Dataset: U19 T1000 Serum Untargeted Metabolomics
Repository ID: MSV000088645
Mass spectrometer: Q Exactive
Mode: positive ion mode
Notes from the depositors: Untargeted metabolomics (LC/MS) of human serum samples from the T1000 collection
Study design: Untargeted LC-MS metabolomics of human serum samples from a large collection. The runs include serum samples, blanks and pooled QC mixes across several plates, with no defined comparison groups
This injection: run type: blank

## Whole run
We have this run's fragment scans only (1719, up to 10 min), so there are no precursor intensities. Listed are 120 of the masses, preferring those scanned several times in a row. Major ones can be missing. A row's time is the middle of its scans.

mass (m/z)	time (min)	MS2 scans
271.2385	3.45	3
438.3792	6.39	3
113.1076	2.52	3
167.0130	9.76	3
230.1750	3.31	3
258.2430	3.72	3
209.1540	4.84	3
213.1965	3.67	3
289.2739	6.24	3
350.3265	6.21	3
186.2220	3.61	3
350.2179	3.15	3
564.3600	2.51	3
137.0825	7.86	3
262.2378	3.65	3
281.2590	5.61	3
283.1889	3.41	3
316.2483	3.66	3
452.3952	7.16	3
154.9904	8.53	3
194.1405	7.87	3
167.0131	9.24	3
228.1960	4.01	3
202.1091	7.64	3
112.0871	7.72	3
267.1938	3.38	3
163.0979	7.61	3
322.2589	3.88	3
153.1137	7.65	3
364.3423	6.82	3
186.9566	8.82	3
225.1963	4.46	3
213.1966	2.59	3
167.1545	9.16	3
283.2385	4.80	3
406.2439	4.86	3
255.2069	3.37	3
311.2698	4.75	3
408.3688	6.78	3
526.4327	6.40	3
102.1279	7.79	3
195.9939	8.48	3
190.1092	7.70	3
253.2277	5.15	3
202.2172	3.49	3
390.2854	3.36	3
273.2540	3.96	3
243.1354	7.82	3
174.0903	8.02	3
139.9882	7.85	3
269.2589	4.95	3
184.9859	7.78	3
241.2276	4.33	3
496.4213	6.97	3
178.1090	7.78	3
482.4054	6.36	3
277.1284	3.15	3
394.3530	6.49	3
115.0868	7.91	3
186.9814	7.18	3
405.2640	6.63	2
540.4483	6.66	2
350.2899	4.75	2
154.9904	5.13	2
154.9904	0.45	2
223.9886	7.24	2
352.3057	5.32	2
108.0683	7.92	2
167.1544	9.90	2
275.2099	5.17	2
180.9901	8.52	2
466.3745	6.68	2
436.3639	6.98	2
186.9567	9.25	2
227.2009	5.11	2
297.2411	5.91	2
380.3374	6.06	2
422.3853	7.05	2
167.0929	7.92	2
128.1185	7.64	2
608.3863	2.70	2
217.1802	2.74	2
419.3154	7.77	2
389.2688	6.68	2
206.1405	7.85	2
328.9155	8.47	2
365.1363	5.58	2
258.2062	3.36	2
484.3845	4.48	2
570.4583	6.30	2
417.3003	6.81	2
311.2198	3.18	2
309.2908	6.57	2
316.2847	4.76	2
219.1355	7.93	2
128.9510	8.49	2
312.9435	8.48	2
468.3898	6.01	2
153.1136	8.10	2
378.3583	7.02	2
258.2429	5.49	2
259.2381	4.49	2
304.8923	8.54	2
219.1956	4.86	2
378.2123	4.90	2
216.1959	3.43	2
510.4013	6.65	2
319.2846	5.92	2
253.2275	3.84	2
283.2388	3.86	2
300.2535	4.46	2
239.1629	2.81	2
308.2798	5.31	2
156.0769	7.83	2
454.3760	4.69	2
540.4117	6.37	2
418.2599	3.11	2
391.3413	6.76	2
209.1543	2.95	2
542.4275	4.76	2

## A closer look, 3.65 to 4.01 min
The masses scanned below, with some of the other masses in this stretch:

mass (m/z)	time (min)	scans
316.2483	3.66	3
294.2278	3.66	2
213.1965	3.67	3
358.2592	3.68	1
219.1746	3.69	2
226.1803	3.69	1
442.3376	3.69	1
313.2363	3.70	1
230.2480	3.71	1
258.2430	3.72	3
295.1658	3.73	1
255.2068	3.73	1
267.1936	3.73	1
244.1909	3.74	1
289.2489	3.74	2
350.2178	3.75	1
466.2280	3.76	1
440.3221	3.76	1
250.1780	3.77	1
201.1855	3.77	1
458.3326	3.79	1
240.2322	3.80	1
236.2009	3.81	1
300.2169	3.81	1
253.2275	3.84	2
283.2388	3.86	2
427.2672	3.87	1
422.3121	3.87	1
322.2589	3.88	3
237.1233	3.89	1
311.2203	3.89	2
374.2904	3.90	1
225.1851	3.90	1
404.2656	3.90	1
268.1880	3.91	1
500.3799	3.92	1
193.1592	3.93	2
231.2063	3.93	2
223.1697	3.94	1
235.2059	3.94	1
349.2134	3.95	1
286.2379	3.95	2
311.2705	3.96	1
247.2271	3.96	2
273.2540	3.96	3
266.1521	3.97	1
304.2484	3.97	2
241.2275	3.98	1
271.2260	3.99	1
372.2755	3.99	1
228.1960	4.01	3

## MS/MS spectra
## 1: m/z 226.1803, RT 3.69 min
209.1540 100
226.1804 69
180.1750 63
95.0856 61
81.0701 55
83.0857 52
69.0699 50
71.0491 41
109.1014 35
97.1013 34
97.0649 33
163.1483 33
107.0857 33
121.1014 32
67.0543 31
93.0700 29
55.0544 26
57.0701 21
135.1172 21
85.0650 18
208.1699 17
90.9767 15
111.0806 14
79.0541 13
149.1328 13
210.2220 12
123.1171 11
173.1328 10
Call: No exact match. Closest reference: FA 13:1;O2 ([M+H-H2O]+ 227.1642), shifted by -0.9840 (+HN -O). That gives C13H24NO2+. Reads as O replaced by NH (such as acid to amide). The scaffold is a hypothesis.
Annotated peaks: 55.0544 C4H7+; 57.0701 C4H9+; 67.0543 C5H7+; 69.0699 C5H9+; 71.0491 C4H7O+; 79.0541 C6H7+; 81.0701 C6H9+; 83.0857 C6H11+; 85.0650 C5H9O+; 93.0700 C7H9+; 95.0856 C7H11+; 97.0649 C6H9O+; 97.1013 C7H13+; 107.0857 C8H11+; 109.1014 C8H13+; 111.0806 C7H11O+; 121.1014 C9H13+; 123.1171 C9H15+; 135.1172 C10H15+ (C3H9NO2 lost); 163.1483 C12H19+ (CH5NO2 lost); 180.1750 C12H22N+ (CH2O2 lost); 226.1804 C13H24NO2+ (precursor)

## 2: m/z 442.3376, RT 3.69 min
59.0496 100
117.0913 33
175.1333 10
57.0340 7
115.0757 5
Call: [M+NH4]+ of C21H44O8, probably PPG (7), CC(O)COC(C)COC(C)COC(C)COC(C)COC(C)COC(C)CO. Class: Organooxygen compounds.
Candidates for C21H44O8 [M+NH4]+, with the chance of each: 85% PPG (7), CC(O)COC(C)COC(C)COC(C)COC(C)COC(C)COC(C)CO; 3% CC(O)COCC(C)OCC(C)OCC(C)OCC(C)OCC(C)OCC(C)O; 12% not listed
Annotated peaks: 57.0340 C3H5O+; 59.0496 C3H7O+; 115.0757 C6H11O2+; 117.0913 C6H13O2+; 175.1333 C9H19O3+

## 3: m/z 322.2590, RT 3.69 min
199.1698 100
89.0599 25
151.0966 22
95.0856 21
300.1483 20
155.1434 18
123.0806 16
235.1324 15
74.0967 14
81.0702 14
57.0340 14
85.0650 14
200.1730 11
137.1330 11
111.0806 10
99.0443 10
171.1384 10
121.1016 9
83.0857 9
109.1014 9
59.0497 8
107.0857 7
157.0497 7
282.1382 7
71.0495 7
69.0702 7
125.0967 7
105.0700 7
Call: Composition C16H36NO5+; not identified further.
Annotated peaks: 57.0340 C3H5O+; 59.0497 C3H7O+; 69.0702 C5H9+; 71.0495 C4H7O+; 81.0702 C6H9+; 83.0857 C6H11+; 85.0650 C5H9O+; 89.0599 C4H9O2+; 95.0856 C7H11+; 99.0443 C5H7O2+; 105.0700 C8H9+; 107.0857 C8H11+; 109.1014 C8H13+; 111.0806 C7H11O+; 121.1016 C9H13+; 123.0806 C8H11O+; 125.0967 C8H13O+; 137.1330 C10H17+; 151.0966 C6H15O4+; 155.1434 C10H19O+; 171.1384 C10H19O2+

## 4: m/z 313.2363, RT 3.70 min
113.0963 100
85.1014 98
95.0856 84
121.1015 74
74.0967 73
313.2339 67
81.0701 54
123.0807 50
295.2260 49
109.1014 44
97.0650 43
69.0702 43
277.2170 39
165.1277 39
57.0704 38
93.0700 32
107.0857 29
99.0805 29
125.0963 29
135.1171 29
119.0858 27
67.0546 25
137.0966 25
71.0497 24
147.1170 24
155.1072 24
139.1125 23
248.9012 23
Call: Losses from the precursor: H2O to 295.2260. Fragments with one fitting formula: 165.1277 C11H17O+, 155.1072 C9H15O2+, 139.1125 C9H15O+, 137.0966 C9H13O+, 135.1171 C10H15+, 125.0963 C8H13O+, 123.0807 C8H11O+, 121.1015 C9H13+, 113.0963 C7H13O+, 109.1014 C8H13+, 107.0857 C8H11+, 97.0650 C6H9O+, 95.0856 C7H11+, 93.0700 C7H9+, 85.1014 C6H13+, 81.0701 C6H9+, 74.0967 C4H12N+, 71.0497 C4H7O+, 69.0702 C5H9+, 67.0546 C5H7+, 57.0704 C4H9+.

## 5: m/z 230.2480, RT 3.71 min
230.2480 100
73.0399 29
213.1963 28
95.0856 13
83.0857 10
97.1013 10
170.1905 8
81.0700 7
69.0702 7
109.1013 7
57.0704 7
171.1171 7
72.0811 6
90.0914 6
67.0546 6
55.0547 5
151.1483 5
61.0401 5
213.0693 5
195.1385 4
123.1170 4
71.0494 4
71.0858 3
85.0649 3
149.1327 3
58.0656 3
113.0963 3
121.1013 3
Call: Tentative composition C14H32NO+.
Annotated peaks: 55.0547 C4H7+; 57.0704 C4H9+; 58.0656 C3H8N+; 67.0546 C5H7+; 69.0702 C5H9+; 71.0494 C4H7O+; 71.0858 C5H11+; 72.0811 C4H10N+; 81.0700 C6H9+; 83.0857 C6H11+; 85.0649 C5H9O+; 90.0914 C4H12NO+; 95.0856 C7H11+; 97.1013 C7H13+; 109.1013 C8H13+; 113.0963 C7H13O+; 123.1170 C9H15+; 170.1905 C11H24N+ (C3H8O lost); 230.2480 C14H32NO+ (precursor)

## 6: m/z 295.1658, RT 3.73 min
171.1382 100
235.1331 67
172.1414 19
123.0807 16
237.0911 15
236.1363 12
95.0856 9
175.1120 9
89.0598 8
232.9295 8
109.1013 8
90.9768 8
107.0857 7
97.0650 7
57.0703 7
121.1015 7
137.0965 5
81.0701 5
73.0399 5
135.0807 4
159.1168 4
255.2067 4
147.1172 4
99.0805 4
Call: Tentative composition C15H23N2O4+. This spectrum alone may not be enough to confirm it.
Annotated peaks: 57.0703 C4H9+; 73.0399 C2H5N2O+; 81.0701 C6H9+; 95.0856 C7H11+; 97.0650 C6H9O+; 99.0805 C6H11O+; 107.0857 C8H11+; 109.1013 C8H13+; 121.1015 C9H13+; 123.0807 C8H11O+; 135.0807 C9H11O+; 137.0965 C9H13O+; 147.1172 C11H15+; 159.1168 C12H15+; 171.1382 C10H19O2+; 175.1120 C12H15O+; 235.1331 C14H19O3+ (CH4N2O lost)

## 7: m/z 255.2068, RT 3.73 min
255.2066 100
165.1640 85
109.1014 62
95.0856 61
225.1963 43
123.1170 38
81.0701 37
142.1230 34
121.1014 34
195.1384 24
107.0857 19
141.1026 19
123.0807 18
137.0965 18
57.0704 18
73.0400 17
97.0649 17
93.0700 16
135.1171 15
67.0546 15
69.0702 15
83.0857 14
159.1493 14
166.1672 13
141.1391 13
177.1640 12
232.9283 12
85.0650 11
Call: Tentative composition C14H27N2O2+.
Annotated peaks: 57.0704 C4H9+; 67.0546 C5H7+; 69.0702 C5H9+; 73.0400 C2H5N2O+; 81.0701 C6H9+; 83.0857 C6H11+; 85.0650 C5H9O+; 93.0700 C7H9+; 95.0856 C7H11+; 97.0649 C6H9O+; 107.0857 C8H11+; 109.1014 C8H13+; 121.1014 C9H13+; 123.0807 C8H11O+; 123.1170 C9H15+; 135.1171 C10H15+; 137.0965 C9H13O+; 141.1026 C7H13N2O+; 141.1391 C8H17N2+; 142.1230 C8H16NO+; 159.1493 C8H19N2O+ (C6H8O lost); 165.1640 C12H21+ (C2H6N2O2 lost); 177.1640 C13H21+ (CH6N2O2 lost); 195.1384 C12H19O2+ (C2H8N2 lost); 225.1963 C13H25N2O+ (CH2O lost); 255.2066 C14H27N2O2+ (precursor)

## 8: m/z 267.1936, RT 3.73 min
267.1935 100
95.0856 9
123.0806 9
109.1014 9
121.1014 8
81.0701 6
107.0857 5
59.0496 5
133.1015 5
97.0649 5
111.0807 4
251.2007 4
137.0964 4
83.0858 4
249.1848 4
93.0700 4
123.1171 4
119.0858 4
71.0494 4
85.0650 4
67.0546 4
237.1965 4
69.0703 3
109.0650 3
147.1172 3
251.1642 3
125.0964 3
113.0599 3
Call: Tentative composition C14H28NaO3+.
Annotated peaks: 59.0496 C3H7O+; 67.0546 C5H7+; 69.0703 C5H9+; 71.0494 C4H7O+; 81.0701 C6H9+; 83.0858 C6H11+; 85.0650 C5H9O+; 93.0700 C7H9+; 95.0856 C7H11+; 97.0649 C6H9O+; 107.0857 C8H11+; 109.0650 C7H9O+; 109.1014 C8H13+; 111.0807 C7H11O+; 113.0599 C6H9O2+; 119.0858 C9H11+; 121.1014 C9H13+; 123.0806 C8H11O+; 123.1171 C9H15+; 125.0964 C8H13O+; 133.1015 C10H13+; 137.0964 C9H13O+; 147.1172 C11H15+; 267.1935 C14H28NaO3+ (precursor)

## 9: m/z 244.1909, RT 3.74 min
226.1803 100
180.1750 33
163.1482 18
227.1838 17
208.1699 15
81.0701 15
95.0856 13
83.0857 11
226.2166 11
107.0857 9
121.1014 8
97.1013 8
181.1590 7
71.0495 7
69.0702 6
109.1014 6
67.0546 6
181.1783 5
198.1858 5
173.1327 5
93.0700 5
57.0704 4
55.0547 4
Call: Ion C13H26NO3+, likely [M+H]+ of C13H25NO3; structure open. Class: Fatty Acyls.
Candidates for C13H25NO3 [M+H]+, with the chance of each: 21% 13-amino-13-oxotridecanoic acid, NC(=O)CCCCCCCCCCCC(=O)O (in silico); 79% not listed
Annotated peaks: 55.0547 C4H7+; 57.0704 C4H9+; 67.0546 C5H7+; 69.0702 C5H9+; 71.0495 C4H7O+; 81.0701 C6H9+; 83.0857 C6H11+; 93.0700 C7H9+; 95.0856 C7H11+; 97.1013 C7H13+; 107.0857 C8H11+; 109.1014 C8H13+; 121.1014 C9H13+; 163.1482 C12H19+; 173.1327 C13H17+; 180.1750 C12H22N+ (CH2O2 + H2O lost); 181.1590 C12H21O+ (CH5NO2 lost); 198.1858 C12H24NO+ (CH2O2 lost); 208.1699 C13H22NO+ (2 H2O lost); 226.1803 C13H24NO2+ (H2O lost)

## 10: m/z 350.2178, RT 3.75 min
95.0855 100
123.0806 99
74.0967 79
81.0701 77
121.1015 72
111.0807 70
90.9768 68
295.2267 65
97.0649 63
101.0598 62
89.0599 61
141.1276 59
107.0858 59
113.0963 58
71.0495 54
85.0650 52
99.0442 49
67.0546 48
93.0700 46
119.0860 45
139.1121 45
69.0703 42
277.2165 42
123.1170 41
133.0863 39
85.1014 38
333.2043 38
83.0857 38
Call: Tentative composition C16H32NO7+.
Annotated peaks: 67.0546 C5H7+; 69.0703 C5H9+; 71.0495 C4H7O+; 81.0701 C6H9+; 83.0857 C6H11+; 85.0650 C5H9O+; 85.1014 C6H13+; 89.0599 C4H9O2+; 93.0700 C7H9+; 95.0855 C7H11+; 97.0649 C6H9O+; 99.0442 C5H7O2+; 101.0598 C5H9O2+; 107.0858 C8H11+; 111.0807 C7H11O+; 113.0963 C7H13O+; 119.0860 C9H11+; 121.1015 C9H13+; 123.0806 C8H11O+; 123.1170 C9H15+; 133.0863 C6H13O3+; 139.1121 C9H15O+; 141.1276 C9H17O+

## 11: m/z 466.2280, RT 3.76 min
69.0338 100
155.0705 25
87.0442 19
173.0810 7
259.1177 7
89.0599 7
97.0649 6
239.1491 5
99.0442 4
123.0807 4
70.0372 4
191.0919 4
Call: Tentatively CC(O)CC(=O)OC(C)CC(=O)OC(C)CC(=O)OC(C)CC(=O)OC(C)CC(=O)O (C20H32O11, [M+NH4]+). Class: Carboxylic acids and derivatives.
Candidates for C20H32O11 [M+NH4]+, with the chance of each: 64% CC(O)CC(=O)OC(C)CC(=O)OC(C)CC(=O)OC(C)CC(=O)OC(C)CC(=O)O; 36% not listed
Annotated peaks: 69.0338 C4H5O+; 87.0442 C4H7O2+; 89.0599 C4H9O2+; 97.0649 C6H9O+; 99.0442 C5H7O2+; 123.0807 C8H11O+; 155.0705 C8H11O3+; 173.0810 C8H13O4+; 191.0919 C8H15O5+; 239.1491 C10H23O6+; 259.1177 C12H19O6+

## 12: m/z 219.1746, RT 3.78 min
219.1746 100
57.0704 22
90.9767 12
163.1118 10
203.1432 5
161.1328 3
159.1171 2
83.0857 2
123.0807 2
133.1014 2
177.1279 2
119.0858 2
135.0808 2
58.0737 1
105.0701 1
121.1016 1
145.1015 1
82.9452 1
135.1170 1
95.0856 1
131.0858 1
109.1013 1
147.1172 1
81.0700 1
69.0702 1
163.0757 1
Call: Ion C15H23O+, likely [M+H]+ of C15H22O; structure open.
Candidates, with the chance of each: 19% 3,5-Di-tert-butylbenzaldehyde, CC(C)(C)c1cc(C=O)cc(C(C)(C)C)c1 as [M+H]+; 5% 3,5-Di-tert-butyl-4-hydroxybenzyl alcohol, CC(C)(C)c1cc(CO)cc(C(C)(C)C)c1O as [M+H-H2O]+; 76% not listed
Annotated peaks: 57.0704 C4H9+; 69.0702 C5H9+; 81.0700 C6H9+; 83.0857 C6H11+; 95.0856 C7H11+; 105.0701 C8H9+; 109.1013 C8H13+; 119.0858 C9H11+; 121.1016 C9H13+ (C6H10O lost); 123.0807 C8H11O+ (C7H12 lost); 131.0858 C10H11+ (C5H12O lost); 133.1014 C10H13+ (C5H10O lost); 135.0808 C9H11O+ (C6H12 lost); 135.1170 C10H15+ (C5H8O lost); 145.1015 C11H13+ (C4H10O lost); 147.1172 C11H15+ (C4H8O lost); 159.1171 C12H15+ (C3H8O lost); 161.1328 C12H17+ (C3H6O lost); 163.1118 C11H15O+ (C4H8 lost); 177.1279 C12H17O+ (C3H6 lost); 203.1432 C14H19O+ (CH4 lost); 219.1746 C15H23O+ (precursor)

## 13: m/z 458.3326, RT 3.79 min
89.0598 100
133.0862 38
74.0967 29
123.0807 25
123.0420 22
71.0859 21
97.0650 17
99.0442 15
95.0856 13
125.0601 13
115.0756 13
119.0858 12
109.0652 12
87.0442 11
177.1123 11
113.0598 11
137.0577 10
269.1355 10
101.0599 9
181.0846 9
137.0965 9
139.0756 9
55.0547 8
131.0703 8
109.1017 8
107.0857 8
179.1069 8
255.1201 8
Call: Tentative composition C21H48NO9+. This ion alone may not settle the call.
Annotated peaks: 55.0547 C4H7+; 71.0859 C5H11+; 74.0967 C4H12N+; 87.0442 C4H7O2+; 89.0598 C4H9O2+; 95.0856 C7H11+; 97.0650 C6H9O+; 99.0442 C5H7O2+; 101.0599 C5H9O2+; 107.0857 C8H11+; 109.0652 C7H9O+; 109.1017 C8H13+; 113.0598 C6H9O2+; 115.0756 C6H11O2+; 119.0858 C9H11+; 123.0807 C8H11O+; 125.0601 C7H9O2+; 131.0703 C6H11O3+; 133.0862 C6H13O3+; 137.0965 C9H13O+; 139.0756 C8H11O2+; 177.1123 C8H17O4+; 179.1069 C11H15O2+

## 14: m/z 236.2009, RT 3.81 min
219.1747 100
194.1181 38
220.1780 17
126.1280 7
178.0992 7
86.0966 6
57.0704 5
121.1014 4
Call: Ion C15H26NO+, likely [M+NH4]+ of C15H22O; structure open.
Annotated peaks: 57.0704 C4H9+; 121.1014 C9H13+; 219.1747 C15H23O+ (NH3 lost)

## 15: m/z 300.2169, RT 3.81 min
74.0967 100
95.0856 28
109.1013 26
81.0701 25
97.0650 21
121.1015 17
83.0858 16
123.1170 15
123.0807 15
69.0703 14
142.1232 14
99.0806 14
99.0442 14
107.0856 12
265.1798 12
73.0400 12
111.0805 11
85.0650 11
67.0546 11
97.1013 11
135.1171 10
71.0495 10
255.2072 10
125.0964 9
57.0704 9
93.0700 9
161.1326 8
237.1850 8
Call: Composition C16H30NO4+; not identified further.
Annotated peaks: 57.0704 C4H9+; 67.0546 C5H7+; 69.0703 C5H9+; 71.0495 C4H7O+; 81.0701 C6H9+; 83.0858 C6H11+; 85.0650 C5H9O+; 93.0700 C7H9+; 95.0856 C7H11+; 97.0650 C6H9O+; 97.1013 C7H13+; 99.0442 C5H7O2+; 99.0806 C6H11O+; 107.0856 C8H11+; 109.1013 C8H13+; 111.0805 C7H11O+; 121.1015 C9H13+; 123.0807 C8H11O+; 123.1170 C9H15+; 125.0964 C8H13O+; 135.1171 C10H15+; 161.1326 C12H17+; 237.1850 C15H25O2+ (CH5NO2 lost); 265.1798 C16H25O3+ (H2O + NH3 lost)

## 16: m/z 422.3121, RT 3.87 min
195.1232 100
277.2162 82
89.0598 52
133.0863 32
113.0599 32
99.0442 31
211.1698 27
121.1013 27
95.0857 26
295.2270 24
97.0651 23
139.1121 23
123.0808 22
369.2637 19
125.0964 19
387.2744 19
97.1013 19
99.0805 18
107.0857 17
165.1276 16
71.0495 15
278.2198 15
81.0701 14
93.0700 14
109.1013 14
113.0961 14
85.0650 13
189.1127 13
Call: Tentative composition C21H44NO7+.
Annotated peaks: 71.0495 C4H7O+; 81.0701 C6H9+; 85.0650 C5H9O+; 89.0598 C4H9O2+; 93.0700 C7H9+; 95.0857 C7H11+; 97.0651 C6H9O+; 97.1013 C7H13+; 99.0442 C5H7O2+; 99.0805 C6H11O+; 107.0857 C8H11+; 109.1013 C8H13+; 113.0599 C6H9O2+; 113.0961 C7H13O+; 121.1013 C9H13+; 123.0808 C8H11O+; 125.0964 C8H13O+; 133.0863 C6H13O3+; 139.1121 C9H15O+; 165.1276 C11H17O+; 189.1127 C9H17O4+; 195.1232 C8H19O5+; 211.1698 C13H23O2+; 277.2162 C18H29O2+; 295.2270 C18H31O3+; 369.2637 C21H37O5+ (2 H2O + NH3 lost); 387.2744 C21H39O6+ (H2O + NH3 lost)

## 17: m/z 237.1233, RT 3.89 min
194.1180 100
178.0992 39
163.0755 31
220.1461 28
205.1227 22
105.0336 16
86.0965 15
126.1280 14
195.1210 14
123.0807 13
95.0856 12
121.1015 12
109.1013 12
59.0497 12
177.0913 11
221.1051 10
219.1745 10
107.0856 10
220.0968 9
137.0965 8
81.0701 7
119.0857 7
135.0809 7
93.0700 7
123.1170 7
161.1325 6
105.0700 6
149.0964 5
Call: Ion C12H17N2O3+, likely [M+H]+ of C12H16N2O3; structure open.
Annotated peaks: 59.0497 C3H7O+; 81.0701 C6H9+; 86.0965 C5H12N+; 93.0700 C7H9+; 95.0856 C7H11+; 105.0336 C7H5O+; 105.0700 C8H9+; 107.0856 C8H11+; 109.1013 C8H13+; 119.0857 C9H11+; 121.1015 C9H13+; 123.0807 C8H11O+; 123.1170 C9H15+; 135.0809 C9H11O+; 137.0965 C9H13O+; 149.0964 C10H13O+ (C2H4N2O2 lost); 163.0755 C10H11O2+ (C2H6N2O lost); 177.0913 C11H13O2+ (CH4N2O lost); 178.0992 C11H14O2+•; 194.1180 C11H16NO2+ (HNCO lost); 220.0968 C12H14NO3+ (NH3 lost); 221.1051 C12H15NO3+•

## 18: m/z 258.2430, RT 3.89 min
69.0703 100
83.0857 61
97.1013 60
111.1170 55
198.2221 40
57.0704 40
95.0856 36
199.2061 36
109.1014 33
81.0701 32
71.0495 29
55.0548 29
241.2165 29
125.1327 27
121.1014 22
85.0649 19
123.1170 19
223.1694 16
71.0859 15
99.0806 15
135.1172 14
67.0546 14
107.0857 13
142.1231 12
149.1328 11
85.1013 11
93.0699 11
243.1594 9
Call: Composition C15H32NO2+; not identified further.
Annotated peaks: 55.0548 C4H7+; 57.0704 C4H9+; 67.0546 C5H7+; 69.0703 C5H9+; 71.0495 C4H7O+; 71.0859 C5H11+; 81.0701 C6H9+; 83.0857 C6H11+; 85.0649 C5H9O+; 85.1013 C6H13+; 93.0699 C7H9+; 95.0856 C7H11+; 97.1013 C7H13+; 99.0806 C6H11O+; 107.0857 C8H11+; 109.1014 C8H13+; 111.1170 C8H15+; 121.1014 C9H13+; 123.1170 C9H15+; 125.1327 C9H17+; 135.1172 C10H15+; 198.2221 C13H28N+ (C2H4O2 lost); 199.2061 C13H27O+ (C2H5NO lost); 241.2165 C15H29O2+ (NH3 lost)

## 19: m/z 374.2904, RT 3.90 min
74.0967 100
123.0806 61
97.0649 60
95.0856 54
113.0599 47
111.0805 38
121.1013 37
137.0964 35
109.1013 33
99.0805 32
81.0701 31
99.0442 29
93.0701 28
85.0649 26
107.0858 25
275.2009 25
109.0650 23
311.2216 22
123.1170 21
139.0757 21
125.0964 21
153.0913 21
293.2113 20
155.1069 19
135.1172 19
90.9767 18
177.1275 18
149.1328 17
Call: Composition C20H40NO5+; not identified further.
Annotated peaks: 74.0967 C4H12N+; 81.0701 C6H9+; 85.0649 C5H9O+; 93.0701 C7H9+; 95.0856 C7H11+; 97.0649 C6H9O+; 99.0442 C5H7O2+; 99.0805 C6H11O+; 107.0858 C8H11+; 109.0650 C7H9O+; 109.1013 C8H13+; 111.0805 C7H11O+; 113.0599 C6H9O2+; 121.1013 C9H13+; 123.0806 C8H11O+; 123.1170 C9H15+; 125.0964 C8H13O+; 135.1172 C10H15+; 137.0964 C9H13O+; 139.0757 C8H11O2+; 149.1328 C11H17+; 153.0913 C9H13O2+; 155.1069 C9H15O2+; 177.1275 C12H17O+; 275.2009 C18H27O2+; 293.2113 C18H29O3+; 311.2216 C18H31O4+

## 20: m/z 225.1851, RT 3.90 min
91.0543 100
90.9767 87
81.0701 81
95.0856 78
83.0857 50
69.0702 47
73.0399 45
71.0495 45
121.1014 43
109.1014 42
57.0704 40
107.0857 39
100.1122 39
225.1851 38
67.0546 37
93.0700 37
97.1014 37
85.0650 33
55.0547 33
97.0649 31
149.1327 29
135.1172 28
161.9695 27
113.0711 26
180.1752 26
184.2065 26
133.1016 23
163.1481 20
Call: Composition C14H25O2+; not identified further.
Annotated peaks: 55.0547 C4H7+; 57.0704 C4H9+; 67.0546 C5H7+; 69.0702 C5H9+; 71.0495 C4H7O+; 81.0701 C6H9+; 83.0857 C6H11+; 85.0650 C5H9O+; 91.0543 C7H7+; 93.0700 C7H9+; 95.0856 C7H11+; 97.0649 C6H9O+; 97.1014 C7H13+; 107.0857 C8H11+; 109.1014 C8H13+; 121.1014 C9H13+; 135.1172 C10H15+ (C4H10O2 lost); 149.1327 C11H17+ (C3H8O2 lost); 163.1481 C12H19+ (C2H6O2 lost); 225.1851 C14H25O2+ (precursor)

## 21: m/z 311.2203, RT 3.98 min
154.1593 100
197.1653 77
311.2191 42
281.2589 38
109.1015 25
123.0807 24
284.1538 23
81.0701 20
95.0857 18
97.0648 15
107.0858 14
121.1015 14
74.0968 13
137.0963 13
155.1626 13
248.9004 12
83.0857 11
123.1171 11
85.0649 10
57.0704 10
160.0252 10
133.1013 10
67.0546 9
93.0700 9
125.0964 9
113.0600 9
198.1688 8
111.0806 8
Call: Tentative composition C18H31O4+. This scan alone may not settle the call. Some main peaks are unassigned, so the spectrum may be mixed.

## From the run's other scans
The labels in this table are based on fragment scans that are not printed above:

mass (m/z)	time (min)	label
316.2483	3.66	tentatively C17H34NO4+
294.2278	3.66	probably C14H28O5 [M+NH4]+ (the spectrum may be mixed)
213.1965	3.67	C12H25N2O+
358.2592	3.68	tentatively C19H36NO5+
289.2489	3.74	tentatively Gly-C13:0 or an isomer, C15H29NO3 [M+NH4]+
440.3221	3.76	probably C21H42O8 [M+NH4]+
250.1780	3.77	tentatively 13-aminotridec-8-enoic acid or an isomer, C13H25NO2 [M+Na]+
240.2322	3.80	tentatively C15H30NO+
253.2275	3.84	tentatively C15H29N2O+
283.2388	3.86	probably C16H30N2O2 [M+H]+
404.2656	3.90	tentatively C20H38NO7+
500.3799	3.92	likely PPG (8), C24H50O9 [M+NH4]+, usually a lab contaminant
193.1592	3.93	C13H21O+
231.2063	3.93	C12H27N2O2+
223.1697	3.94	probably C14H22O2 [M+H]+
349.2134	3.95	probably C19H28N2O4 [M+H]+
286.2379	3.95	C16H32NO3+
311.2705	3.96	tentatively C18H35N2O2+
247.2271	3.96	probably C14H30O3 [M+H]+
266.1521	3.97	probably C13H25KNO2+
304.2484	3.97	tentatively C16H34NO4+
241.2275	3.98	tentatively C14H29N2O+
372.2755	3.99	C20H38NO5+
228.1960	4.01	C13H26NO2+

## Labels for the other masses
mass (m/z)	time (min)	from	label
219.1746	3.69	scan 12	probably C15H22O [M+H]+
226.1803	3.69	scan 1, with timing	probably [M+H-H2O]+ of the molecule that gives 244.1909 (C13H25NO3)
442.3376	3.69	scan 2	likely PPG (7), C21H44O8 [M+NH4]+, usually a lab contaminant
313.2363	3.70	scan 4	unassigned
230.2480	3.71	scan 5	tentatively C14H32NO+
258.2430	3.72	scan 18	C15H32NO2+
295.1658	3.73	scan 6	tentatively C15H23N2O4+
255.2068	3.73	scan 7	tentatively C14H27N2O2+
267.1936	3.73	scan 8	tentatively C14H28NaO3+
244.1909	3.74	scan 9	probably C13H25NO3 [M+H]+
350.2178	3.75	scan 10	tentatively C16H32NO7+
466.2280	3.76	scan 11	tentatively CC(O)CC(=O)OC(C)CC(=O)OC(C)CC(=O)OC(C)CC(=O)OC(C)CC(=O)O, C20H32O11 [M+NH4]+
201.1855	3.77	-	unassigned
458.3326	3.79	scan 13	tentatively C21H48NO9+
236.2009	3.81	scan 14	probably C15H22O [M+NH4]+
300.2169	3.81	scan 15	C16H30NO4+
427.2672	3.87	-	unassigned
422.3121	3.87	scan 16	tentatively C21H44NO7+
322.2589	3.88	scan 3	C16H36NO5+
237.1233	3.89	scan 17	probably C12H16N2O3 [M+H]+
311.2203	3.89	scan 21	tentatively C18H31O4+ (the spectrum may be mixed)
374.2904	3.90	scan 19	C20H40NO5+
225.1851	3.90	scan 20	C14H25O2+
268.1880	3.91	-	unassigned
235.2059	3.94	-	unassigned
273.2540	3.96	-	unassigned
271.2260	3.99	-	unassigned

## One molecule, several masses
- At 3.74 min, 2 masses probably come from one molecule, C13H25NO3: 244.1909 [M+H]+ and 226.1803 [M+H-H2O]+.